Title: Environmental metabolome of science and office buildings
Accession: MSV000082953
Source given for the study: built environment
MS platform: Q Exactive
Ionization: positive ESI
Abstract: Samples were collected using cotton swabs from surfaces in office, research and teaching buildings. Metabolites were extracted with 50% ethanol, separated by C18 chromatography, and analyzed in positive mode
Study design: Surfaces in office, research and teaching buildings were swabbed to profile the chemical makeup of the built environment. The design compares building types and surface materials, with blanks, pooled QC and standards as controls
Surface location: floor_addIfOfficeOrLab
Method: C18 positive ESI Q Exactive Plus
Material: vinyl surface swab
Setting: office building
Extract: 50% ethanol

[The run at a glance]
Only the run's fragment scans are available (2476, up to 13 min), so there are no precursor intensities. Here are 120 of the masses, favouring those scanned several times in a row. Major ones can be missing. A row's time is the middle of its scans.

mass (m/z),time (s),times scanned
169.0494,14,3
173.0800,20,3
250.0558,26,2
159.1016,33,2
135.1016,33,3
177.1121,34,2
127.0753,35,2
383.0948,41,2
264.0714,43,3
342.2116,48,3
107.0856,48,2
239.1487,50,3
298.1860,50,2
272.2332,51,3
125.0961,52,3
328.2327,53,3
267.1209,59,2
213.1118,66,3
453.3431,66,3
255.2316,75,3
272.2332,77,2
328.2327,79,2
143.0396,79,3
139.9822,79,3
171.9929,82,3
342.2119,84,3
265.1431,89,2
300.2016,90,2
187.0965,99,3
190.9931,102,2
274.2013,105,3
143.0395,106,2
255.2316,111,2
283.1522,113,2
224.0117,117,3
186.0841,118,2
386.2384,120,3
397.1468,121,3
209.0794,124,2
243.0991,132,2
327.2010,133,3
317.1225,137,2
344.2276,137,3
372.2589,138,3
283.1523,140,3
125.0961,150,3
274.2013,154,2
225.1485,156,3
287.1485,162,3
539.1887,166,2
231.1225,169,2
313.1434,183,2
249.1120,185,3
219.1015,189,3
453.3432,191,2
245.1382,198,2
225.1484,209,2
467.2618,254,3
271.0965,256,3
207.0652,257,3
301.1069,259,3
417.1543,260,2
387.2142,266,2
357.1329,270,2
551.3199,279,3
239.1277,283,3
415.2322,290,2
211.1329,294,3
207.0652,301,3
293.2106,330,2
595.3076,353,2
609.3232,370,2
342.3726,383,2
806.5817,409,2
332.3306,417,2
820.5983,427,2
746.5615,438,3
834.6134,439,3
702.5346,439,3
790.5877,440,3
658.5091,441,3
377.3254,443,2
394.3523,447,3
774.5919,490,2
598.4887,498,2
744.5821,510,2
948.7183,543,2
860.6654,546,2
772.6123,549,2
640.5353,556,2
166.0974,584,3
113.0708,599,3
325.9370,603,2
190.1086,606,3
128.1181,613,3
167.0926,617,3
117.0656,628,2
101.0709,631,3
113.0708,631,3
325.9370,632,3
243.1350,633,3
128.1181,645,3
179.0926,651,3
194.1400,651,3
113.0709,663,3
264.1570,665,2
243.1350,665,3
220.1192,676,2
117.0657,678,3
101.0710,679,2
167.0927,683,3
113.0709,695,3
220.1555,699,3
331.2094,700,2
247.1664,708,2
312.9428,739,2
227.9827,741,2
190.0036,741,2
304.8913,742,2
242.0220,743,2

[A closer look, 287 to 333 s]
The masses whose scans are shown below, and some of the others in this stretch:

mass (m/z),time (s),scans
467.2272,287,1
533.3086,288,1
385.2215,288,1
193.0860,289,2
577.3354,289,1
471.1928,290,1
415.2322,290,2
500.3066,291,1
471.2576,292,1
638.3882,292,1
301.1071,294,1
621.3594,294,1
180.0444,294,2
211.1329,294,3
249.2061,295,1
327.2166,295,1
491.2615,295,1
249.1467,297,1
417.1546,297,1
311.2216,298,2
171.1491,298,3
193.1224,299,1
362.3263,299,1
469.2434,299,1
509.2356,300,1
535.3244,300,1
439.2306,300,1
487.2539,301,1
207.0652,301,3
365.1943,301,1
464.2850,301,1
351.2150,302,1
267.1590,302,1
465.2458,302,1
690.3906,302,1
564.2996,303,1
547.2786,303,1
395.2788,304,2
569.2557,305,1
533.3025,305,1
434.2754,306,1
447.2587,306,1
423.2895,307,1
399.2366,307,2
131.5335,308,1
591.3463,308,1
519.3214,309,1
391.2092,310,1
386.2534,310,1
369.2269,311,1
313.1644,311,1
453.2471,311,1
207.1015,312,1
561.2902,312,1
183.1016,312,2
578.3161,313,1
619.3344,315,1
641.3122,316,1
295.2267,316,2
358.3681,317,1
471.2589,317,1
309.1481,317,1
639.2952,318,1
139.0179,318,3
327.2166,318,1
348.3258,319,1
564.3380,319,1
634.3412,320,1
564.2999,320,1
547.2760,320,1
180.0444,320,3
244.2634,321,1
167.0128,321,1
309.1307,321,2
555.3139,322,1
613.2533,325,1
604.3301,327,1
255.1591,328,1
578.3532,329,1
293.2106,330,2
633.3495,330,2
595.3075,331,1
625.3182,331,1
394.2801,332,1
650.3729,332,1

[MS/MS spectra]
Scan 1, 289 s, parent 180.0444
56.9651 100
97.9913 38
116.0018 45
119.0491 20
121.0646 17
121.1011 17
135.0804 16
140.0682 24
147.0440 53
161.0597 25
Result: Unassigned.

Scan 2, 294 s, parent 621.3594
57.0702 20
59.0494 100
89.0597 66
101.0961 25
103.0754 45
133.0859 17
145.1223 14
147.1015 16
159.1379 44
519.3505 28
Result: Small ions: 159.1379 C9H19O2+, 103.0754 C5H11O2+, 101.0961 C6H13O+, 89.0597 C4H9O2+, 59.0494 C3H7O+. Candidate ion formulas, none certain: C32H54NaO10+ 0.13.

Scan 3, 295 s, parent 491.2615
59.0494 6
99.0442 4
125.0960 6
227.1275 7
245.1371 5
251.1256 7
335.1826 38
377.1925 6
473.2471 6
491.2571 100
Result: Small ions: 125.0960 C8H13O+, 99.0442 C5H7O2+, 59.0494 C3H7O+.

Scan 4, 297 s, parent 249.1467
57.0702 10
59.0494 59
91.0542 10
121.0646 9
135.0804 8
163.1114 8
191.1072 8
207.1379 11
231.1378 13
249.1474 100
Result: Small ions: 135.0804 C9H11O+, 121.0646 C8H9O+, 91.0542 C7H7+, 59.0494 C3H7O+, 57.0702 C4H9+.

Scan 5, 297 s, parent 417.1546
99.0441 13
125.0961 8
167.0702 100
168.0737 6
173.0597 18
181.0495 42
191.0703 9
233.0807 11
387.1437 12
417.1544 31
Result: Peaks explained: 181.0495 C9H9O4+, 173.0597 C11H9O2+, 167.0702 C9H11O3+. Composition C22H25O8+; not identified further.

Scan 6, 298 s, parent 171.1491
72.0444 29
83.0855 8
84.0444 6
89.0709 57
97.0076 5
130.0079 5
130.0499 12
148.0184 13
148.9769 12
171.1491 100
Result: Assigned product ions: 89.0709 C3H9N2O+, 83.0855 C6H11+, 72.0444 C3H6NO+. Likely formula C9H18N2O ([M+H]+, ion C9H19N2O+).

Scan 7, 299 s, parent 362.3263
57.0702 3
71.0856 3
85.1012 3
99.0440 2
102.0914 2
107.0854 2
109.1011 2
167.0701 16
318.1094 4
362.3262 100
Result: Composition C20H44NO4+; not identified further. This scan alone may not settle the call.

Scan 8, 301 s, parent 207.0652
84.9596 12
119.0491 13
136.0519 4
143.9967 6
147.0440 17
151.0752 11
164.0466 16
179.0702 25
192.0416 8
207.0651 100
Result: Assigned product ions: 179.0702 C10H11O3+, 147.0440 C9H7O2+, 119.0491 C8H7O+. Composition C11H11O4+; not identified further.

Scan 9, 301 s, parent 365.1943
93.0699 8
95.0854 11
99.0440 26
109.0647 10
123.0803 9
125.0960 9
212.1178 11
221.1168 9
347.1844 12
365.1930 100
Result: Mass differences fit H2O to 347.1844. Small ions: 125.0960 C8H13O+, 123.0803 C8H11O+, 109.0647 C7H9O+, 99.0440 C5H7O2+, 95.0854 C7H11+.

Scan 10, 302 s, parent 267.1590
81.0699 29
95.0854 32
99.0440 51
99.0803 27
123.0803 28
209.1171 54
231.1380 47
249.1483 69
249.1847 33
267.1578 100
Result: Fragments: 249.1483 C15H21O3+, 209.1171 C12H17O3+. Composition C15H23O4+; not identified further.

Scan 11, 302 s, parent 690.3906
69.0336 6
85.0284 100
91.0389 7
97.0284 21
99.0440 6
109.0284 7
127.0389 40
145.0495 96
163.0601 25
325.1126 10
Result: Assigned product ions: 163.0601 C6H11O5+, 145.0495 C6H9O4+, 127.0389 C6H7O3+, 85.0284 C4H5O2+. Tentatively CCCCCCCCCCCCOC1OC(CO)C(OC2OC(CO)C(OC3OC(CO)C(O)C(O)C3O)C(O)C2O)C(O)C1O or a related isomer (C30H56O16, [M+NH4]+).
Chance of each structure for C30H56O16 [M+NH4]+: CCCCCCCCCCCCOC1OC(CO)C(OC2OC(CO)C(OC3OC(CO)C(O)C(O)C3O)C(O)C2O)C(O)C1O, p=20% | CCCCCCCCCCCCOC1OC(CO)C(O)C(OC2OC(CO)C(O)C(OC3OC(CO)C(O)C(O)C3O)C2O)C1O, p=6% | something else, p=74%

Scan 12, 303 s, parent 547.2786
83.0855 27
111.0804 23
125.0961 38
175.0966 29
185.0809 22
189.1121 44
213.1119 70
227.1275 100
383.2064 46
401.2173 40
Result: Small ions: 125.0961 C8H13O+, 111.0804 C7H11O+, 83.0855 C6H11+. Candidate ion formulas, none certain: C25H44N2O9P+ 0.36.

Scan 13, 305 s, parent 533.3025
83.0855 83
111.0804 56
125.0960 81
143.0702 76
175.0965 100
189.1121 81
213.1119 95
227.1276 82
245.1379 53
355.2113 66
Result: Small ions: 143.0702 C7H11O3+, 125.0960 C8H13O+, 111.0804 C7H11O+, 83.0855 C6H11+.

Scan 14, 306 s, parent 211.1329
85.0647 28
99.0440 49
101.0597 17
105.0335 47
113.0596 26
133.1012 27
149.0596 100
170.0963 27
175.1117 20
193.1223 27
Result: Assigned product ions: 149.0596 C9H9O2+, 99.0440 C5H7O2+. Composition C12H19O3+; not identified further.

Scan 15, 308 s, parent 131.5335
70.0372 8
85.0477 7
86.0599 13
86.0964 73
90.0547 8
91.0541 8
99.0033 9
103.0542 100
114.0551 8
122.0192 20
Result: Unassigned.

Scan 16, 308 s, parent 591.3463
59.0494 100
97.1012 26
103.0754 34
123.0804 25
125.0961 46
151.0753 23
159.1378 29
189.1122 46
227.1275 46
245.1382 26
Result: Candidate ion formulas, none certain: C32H51N2O6S+ 0.53. If right, neutral C32H47NO6S, [M+NH4]+. Under C32H51N2O6S+: assigned ions: 227.1275 C12H19O4+, 125.0961 C8H13O+, 59.0494 C3H7O+.

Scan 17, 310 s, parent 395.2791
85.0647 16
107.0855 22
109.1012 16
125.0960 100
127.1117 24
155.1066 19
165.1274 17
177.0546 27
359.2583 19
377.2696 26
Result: Assigned ions: 177.0546 C10H9O3+, 125.0960 C8H13O+. Composition C23H39O5+; not identified further.

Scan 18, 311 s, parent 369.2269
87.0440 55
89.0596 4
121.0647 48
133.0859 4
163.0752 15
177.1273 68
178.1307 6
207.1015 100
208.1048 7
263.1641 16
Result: Fragments: 207.1015 C12H15O3+, 177.1273 C12H17O+, 87.0440 C4H7O2+. Likely Cc1cc(CCC(=O)OCCOCCOCCO)cc(C(C)(C)C)c1O (C20H32O6, [M+H]+). Class: Benzene and substituted derivatives.
Chance of each structure for C20H32O6 [M+H]+: Cc1cc(CCC(=O)OCCOCCOCCO)cc(C(C)(C)C)c1O, p=72% | something else, p=28%

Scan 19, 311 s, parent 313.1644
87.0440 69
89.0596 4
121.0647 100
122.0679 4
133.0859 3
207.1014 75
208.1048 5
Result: Assigned ions: 207.1014 C12H15O3+, 121.0647 C8H9O+, 89.0596 C4H9O2+, 87.0440 C4H7O2+. Likely formula C16H24O6 ([M+H]+, ion C16H25O6+).
Chance of each structure for C16H24O6 [M+H]+: COc1ccc(CCC(=O)OCCOCCOCCO)cc1 (in silico), p=16% | something else, p=84%

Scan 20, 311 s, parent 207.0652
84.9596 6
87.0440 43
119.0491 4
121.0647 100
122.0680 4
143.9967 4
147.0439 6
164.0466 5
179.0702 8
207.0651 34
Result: Assigned product ions: 179.0702 C10H11O3+, 121.0647 C8H9O+, 87.0440 C4H7O2+. Composition C11H11O4+; not identified further.

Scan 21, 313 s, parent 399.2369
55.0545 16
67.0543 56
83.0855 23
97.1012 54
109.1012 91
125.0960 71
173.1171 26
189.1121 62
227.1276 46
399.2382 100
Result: Likely formula C21H34O7 ([M+H]+, ion C21H35O7+). This scan alone may not settle the call.

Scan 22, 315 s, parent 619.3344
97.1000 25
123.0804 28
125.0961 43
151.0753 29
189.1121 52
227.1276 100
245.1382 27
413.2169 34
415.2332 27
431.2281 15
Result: Assigned ions: 413.2169 C21H33O8+, 227.1276 C12H19O4+, 189.1121 C9H17O4+, 125.0961 C8H13O+. Best ion formula, uncertain: C30H51O13+.

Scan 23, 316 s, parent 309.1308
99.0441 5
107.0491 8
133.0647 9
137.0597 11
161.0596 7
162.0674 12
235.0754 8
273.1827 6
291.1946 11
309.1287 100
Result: Small ions: 137.0597 C8H9O2+, 107.0491 C7H7O+, 99.0441 C5H7O2+.

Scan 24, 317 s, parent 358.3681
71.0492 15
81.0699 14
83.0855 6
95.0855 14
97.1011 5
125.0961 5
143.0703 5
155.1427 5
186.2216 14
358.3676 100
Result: Fragments: 186.2216 C12H28N+, 125.0961 C8H13O+, 95.0855 C7H11+, 83.0855 C6H11+, 81.0699 C6H9+, 71.0492 C4H7O+. Best ion formula, uncertain: C22H48NO2+.

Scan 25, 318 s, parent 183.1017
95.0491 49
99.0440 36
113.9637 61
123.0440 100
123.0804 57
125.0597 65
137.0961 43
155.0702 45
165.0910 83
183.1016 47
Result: Fragments: 165.0910 C10H13O2+, 155.0702 C8H11O3+, 125.0597 C7H9O2+, 123.0804 C8H11O+, 123.0440 C7H7O2+, 95.0491 C6H7O+. Composition C10H15O3+; not identified further.

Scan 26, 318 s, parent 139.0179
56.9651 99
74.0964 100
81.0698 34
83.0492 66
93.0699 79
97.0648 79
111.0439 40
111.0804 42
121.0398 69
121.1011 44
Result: Unknown.

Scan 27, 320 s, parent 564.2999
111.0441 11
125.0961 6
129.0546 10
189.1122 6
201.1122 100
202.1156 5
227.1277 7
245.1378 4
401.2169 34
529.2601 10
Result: Likely formula C26H42O12 ([M+NH4]+, ion C26H46NO12+). Class: Carboxylic acids and derivatives. This scan alone may not settle the call.
Chance of each structure for C26H42O12 [M+NH4]+: O=C(O)CCCCC(=O)OCCCCOC(=O)CCCCC(=O)OCCCCOC(=O)CCCCC(=O)O (in silico), p=14% | something else, p=86%

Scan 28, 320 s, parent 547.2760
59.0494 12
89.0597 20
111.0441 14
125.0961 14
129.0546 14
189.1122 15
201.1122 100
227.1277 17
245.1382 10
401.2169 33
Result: Mass differences fit C6H10O4 to 401.2169. Best ion formula, uncertain: C26H43O12+. This scan alone may not settle the call.

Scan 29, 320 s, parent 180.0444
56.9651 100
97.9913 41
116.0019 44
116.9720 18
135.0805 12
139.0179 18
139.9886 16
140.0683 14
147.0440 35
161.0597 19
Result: No annotation.

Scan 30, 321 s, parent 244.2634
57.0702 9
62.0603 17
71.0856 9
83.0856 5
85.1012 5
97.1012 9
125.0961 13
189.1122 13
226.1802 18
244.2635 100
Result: Peaks explained: 97.1012 C7H13+, 62.0603 C2H8NO+, 57.0702 C4H9+. Likely formula C15H33NO ([M+H]+, ion C15H34NO+).
Chance of each structure for C15H33NO [M+H]+: 2-(tridecan-2-ylamino)ethanol, CCCCCCCCCCCC(C)NCCO, p=23% | something else, p=77%

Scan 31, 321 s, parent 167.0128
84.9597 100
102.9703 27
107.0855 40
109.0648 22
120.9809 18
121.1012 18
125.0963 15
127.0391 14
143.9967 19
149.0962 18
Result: Reads as calcium adduct ion (CaC5H7N2O2+).

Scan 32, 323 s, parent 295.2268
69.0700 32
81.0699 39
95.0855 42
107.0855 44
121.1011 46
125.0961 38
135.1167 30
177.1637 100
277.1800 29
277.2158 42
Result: Fragments: 277.2158 C18H29O2+, 177.1637 C13H21+, 121.1011 C9H13+, 107.0855 C8H11+, 95.0855 C7H11+, 81.0699 C6H9+. Likely formula C18H30O3 ([M+H]+, ion C18H31O3+).

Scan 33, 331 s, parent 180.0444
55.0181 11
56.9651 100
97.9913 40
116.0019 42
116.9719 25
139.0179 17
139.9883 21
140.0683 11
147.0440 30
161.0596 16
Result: Small ions: 55.0181 C3H3O+.

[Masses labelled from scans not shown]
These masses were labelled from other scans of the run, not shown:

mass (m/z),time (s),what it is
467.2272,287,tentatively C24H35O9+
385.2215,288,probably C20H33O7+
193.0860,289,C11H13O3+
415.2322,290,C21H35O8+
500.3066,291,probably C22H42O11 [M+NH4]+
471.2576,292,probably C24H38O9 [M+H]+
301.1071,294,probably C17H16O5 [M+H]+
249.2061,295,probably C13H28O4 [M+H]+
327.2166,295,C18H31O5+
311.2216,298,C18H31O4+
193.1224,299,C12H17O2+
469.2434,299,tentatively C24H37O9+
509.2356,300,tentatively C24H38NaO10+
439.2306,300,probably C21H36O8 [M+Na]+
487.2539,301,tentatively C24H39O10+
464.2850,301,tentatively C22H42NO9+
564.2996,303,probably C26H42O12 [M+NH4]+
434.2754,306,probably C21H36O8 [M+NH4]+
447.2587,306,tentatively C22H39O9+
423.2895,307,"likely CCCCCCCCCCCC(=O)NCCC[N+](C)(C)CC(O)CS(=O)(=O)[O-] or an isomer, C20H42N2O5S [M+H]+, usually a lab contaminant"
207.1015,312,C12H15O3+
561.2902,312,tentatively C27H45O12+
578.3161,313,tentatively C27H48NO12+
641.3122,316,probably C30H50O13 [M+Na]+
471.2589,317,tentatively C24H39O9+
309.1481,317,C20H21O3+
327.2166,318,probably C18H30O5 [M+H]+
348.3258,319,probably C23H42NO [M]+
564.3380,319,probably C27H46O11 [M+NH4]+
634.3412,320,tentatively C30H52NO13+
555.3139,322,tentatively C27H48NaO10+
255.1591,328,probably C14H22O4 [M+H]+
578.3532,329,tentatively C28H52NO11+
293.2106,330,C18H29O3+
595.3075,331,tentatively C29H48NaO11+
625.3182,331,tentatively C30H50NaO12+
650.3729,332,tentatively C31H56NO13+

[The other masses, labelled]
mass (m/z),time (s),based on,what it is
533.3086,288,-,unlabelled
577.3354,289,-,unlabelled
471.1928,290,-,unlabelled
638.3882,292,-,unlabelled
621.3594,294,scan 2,unlabelled
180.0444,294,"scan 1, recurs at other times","unlabelled (perhaps background, or a peak's tail)"
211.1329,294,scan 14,C12H19O3+
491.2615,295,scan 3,unlabelled
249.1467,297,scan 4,unlabelled
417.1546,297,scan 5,C22H25O8+
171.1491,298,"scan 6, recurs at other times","probably C9H18N2O [M+H]+ (perhaps background, or a peak's tail)"
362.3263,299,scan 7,probably C20H44NO4+
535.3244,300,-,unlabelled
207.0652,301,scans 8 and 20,C11H11O4+
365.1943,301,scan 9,unlabelled
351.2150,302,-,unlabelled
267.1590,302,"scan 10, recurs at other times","C15H23O4+ (perhaps background, or a peak's tail)"
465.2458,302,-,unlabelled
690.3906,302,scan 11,"tentatively CCCCCCCCCCCCOC1OC(CO)C(OC2OC(CO)C(OC3OC(CO)C(O)C(O)C3O)C(O)C2O)C(O)C1O or an isomer, C30H56O16 [M+NH4]+, usually a lab contaminant"
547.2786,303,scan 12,unlabelled
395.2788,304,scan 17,C23H39O5+
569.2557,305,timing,probably [M+Na]+ of the molecule that gives 564.2996 (C26H42O12)
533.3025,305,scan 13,unlabelled
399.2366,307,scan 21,probably C21H34O7 [M+H]+
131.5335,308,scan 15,unlabelled
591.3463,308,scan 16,unlabelled
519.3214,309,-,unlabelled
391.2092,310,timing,"probably [M+Na]+ of the molecule that gives 369.2269 (likely Cc1cc(CCC(=O)OCCOCCOCCO)cc(C(C)(C)C)c1O), usually a lab contaminant"
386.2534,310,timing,"probably [M+NH4]+ of the molecule that gives 369.2269 (likely Cc1cc(CCC(=O)OCCOCCOCCO)cc(C(C)(C)C)c1O), usually a lab contaminant"
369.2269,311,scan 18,"likely Cc1cc(CCC(=O)OCCOCCOCCO)cc(C(C)(C)C)c1O, C20H32O6 [M+H]+, usually a lab contaminant"
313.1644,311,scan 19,probably C16H24O6 [M+H]+
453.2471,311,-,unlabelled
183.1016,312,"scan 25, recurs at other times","C10H15O3+ (perhaps background, or a peak's tail)"
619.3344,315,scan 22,tentatively C30H51O13+
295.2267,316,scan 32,probably C18H30O3 [M+H]+
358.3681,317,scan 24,tentatively C22H48NO2+
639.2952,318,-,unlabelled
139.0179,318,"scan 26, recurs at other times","unlabelled (perhaps background, or a peak's tail)"
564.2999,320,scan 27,probably C26H42O12 [M+NH4]+
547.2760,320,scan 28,tentatively C26H43O12+
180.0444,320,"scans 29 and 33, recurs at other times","unlabelled (perhaps background, or a peak's tail)"
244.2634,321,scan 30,probably C15H33NO [M+H]+
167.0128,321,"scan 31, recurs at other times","probably a calcium adduct ion (perhaps background, or a peak's tail)"
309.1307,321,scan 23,unlabelled
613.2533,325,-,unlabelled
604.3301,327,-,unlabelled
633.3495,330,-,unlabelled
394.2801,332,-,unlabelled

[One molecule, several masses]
- At 303 s, 2 masses probably come from one molecule, C26H42O12: 564.2996 [M+NH4]+ and 569.2557 [M+Na]+.
- At 311 s, 3 masses probably come from one molecule, likely Cc1cc(CCC(=O)OCCOCCOCCO)cc(C(C)(C)C)c1O (C20H32O6), usually a lab contaminant: 369.2269 [M+H]+, 391.2092 [M+Na]+ and 386.2534 [M+NH4]+.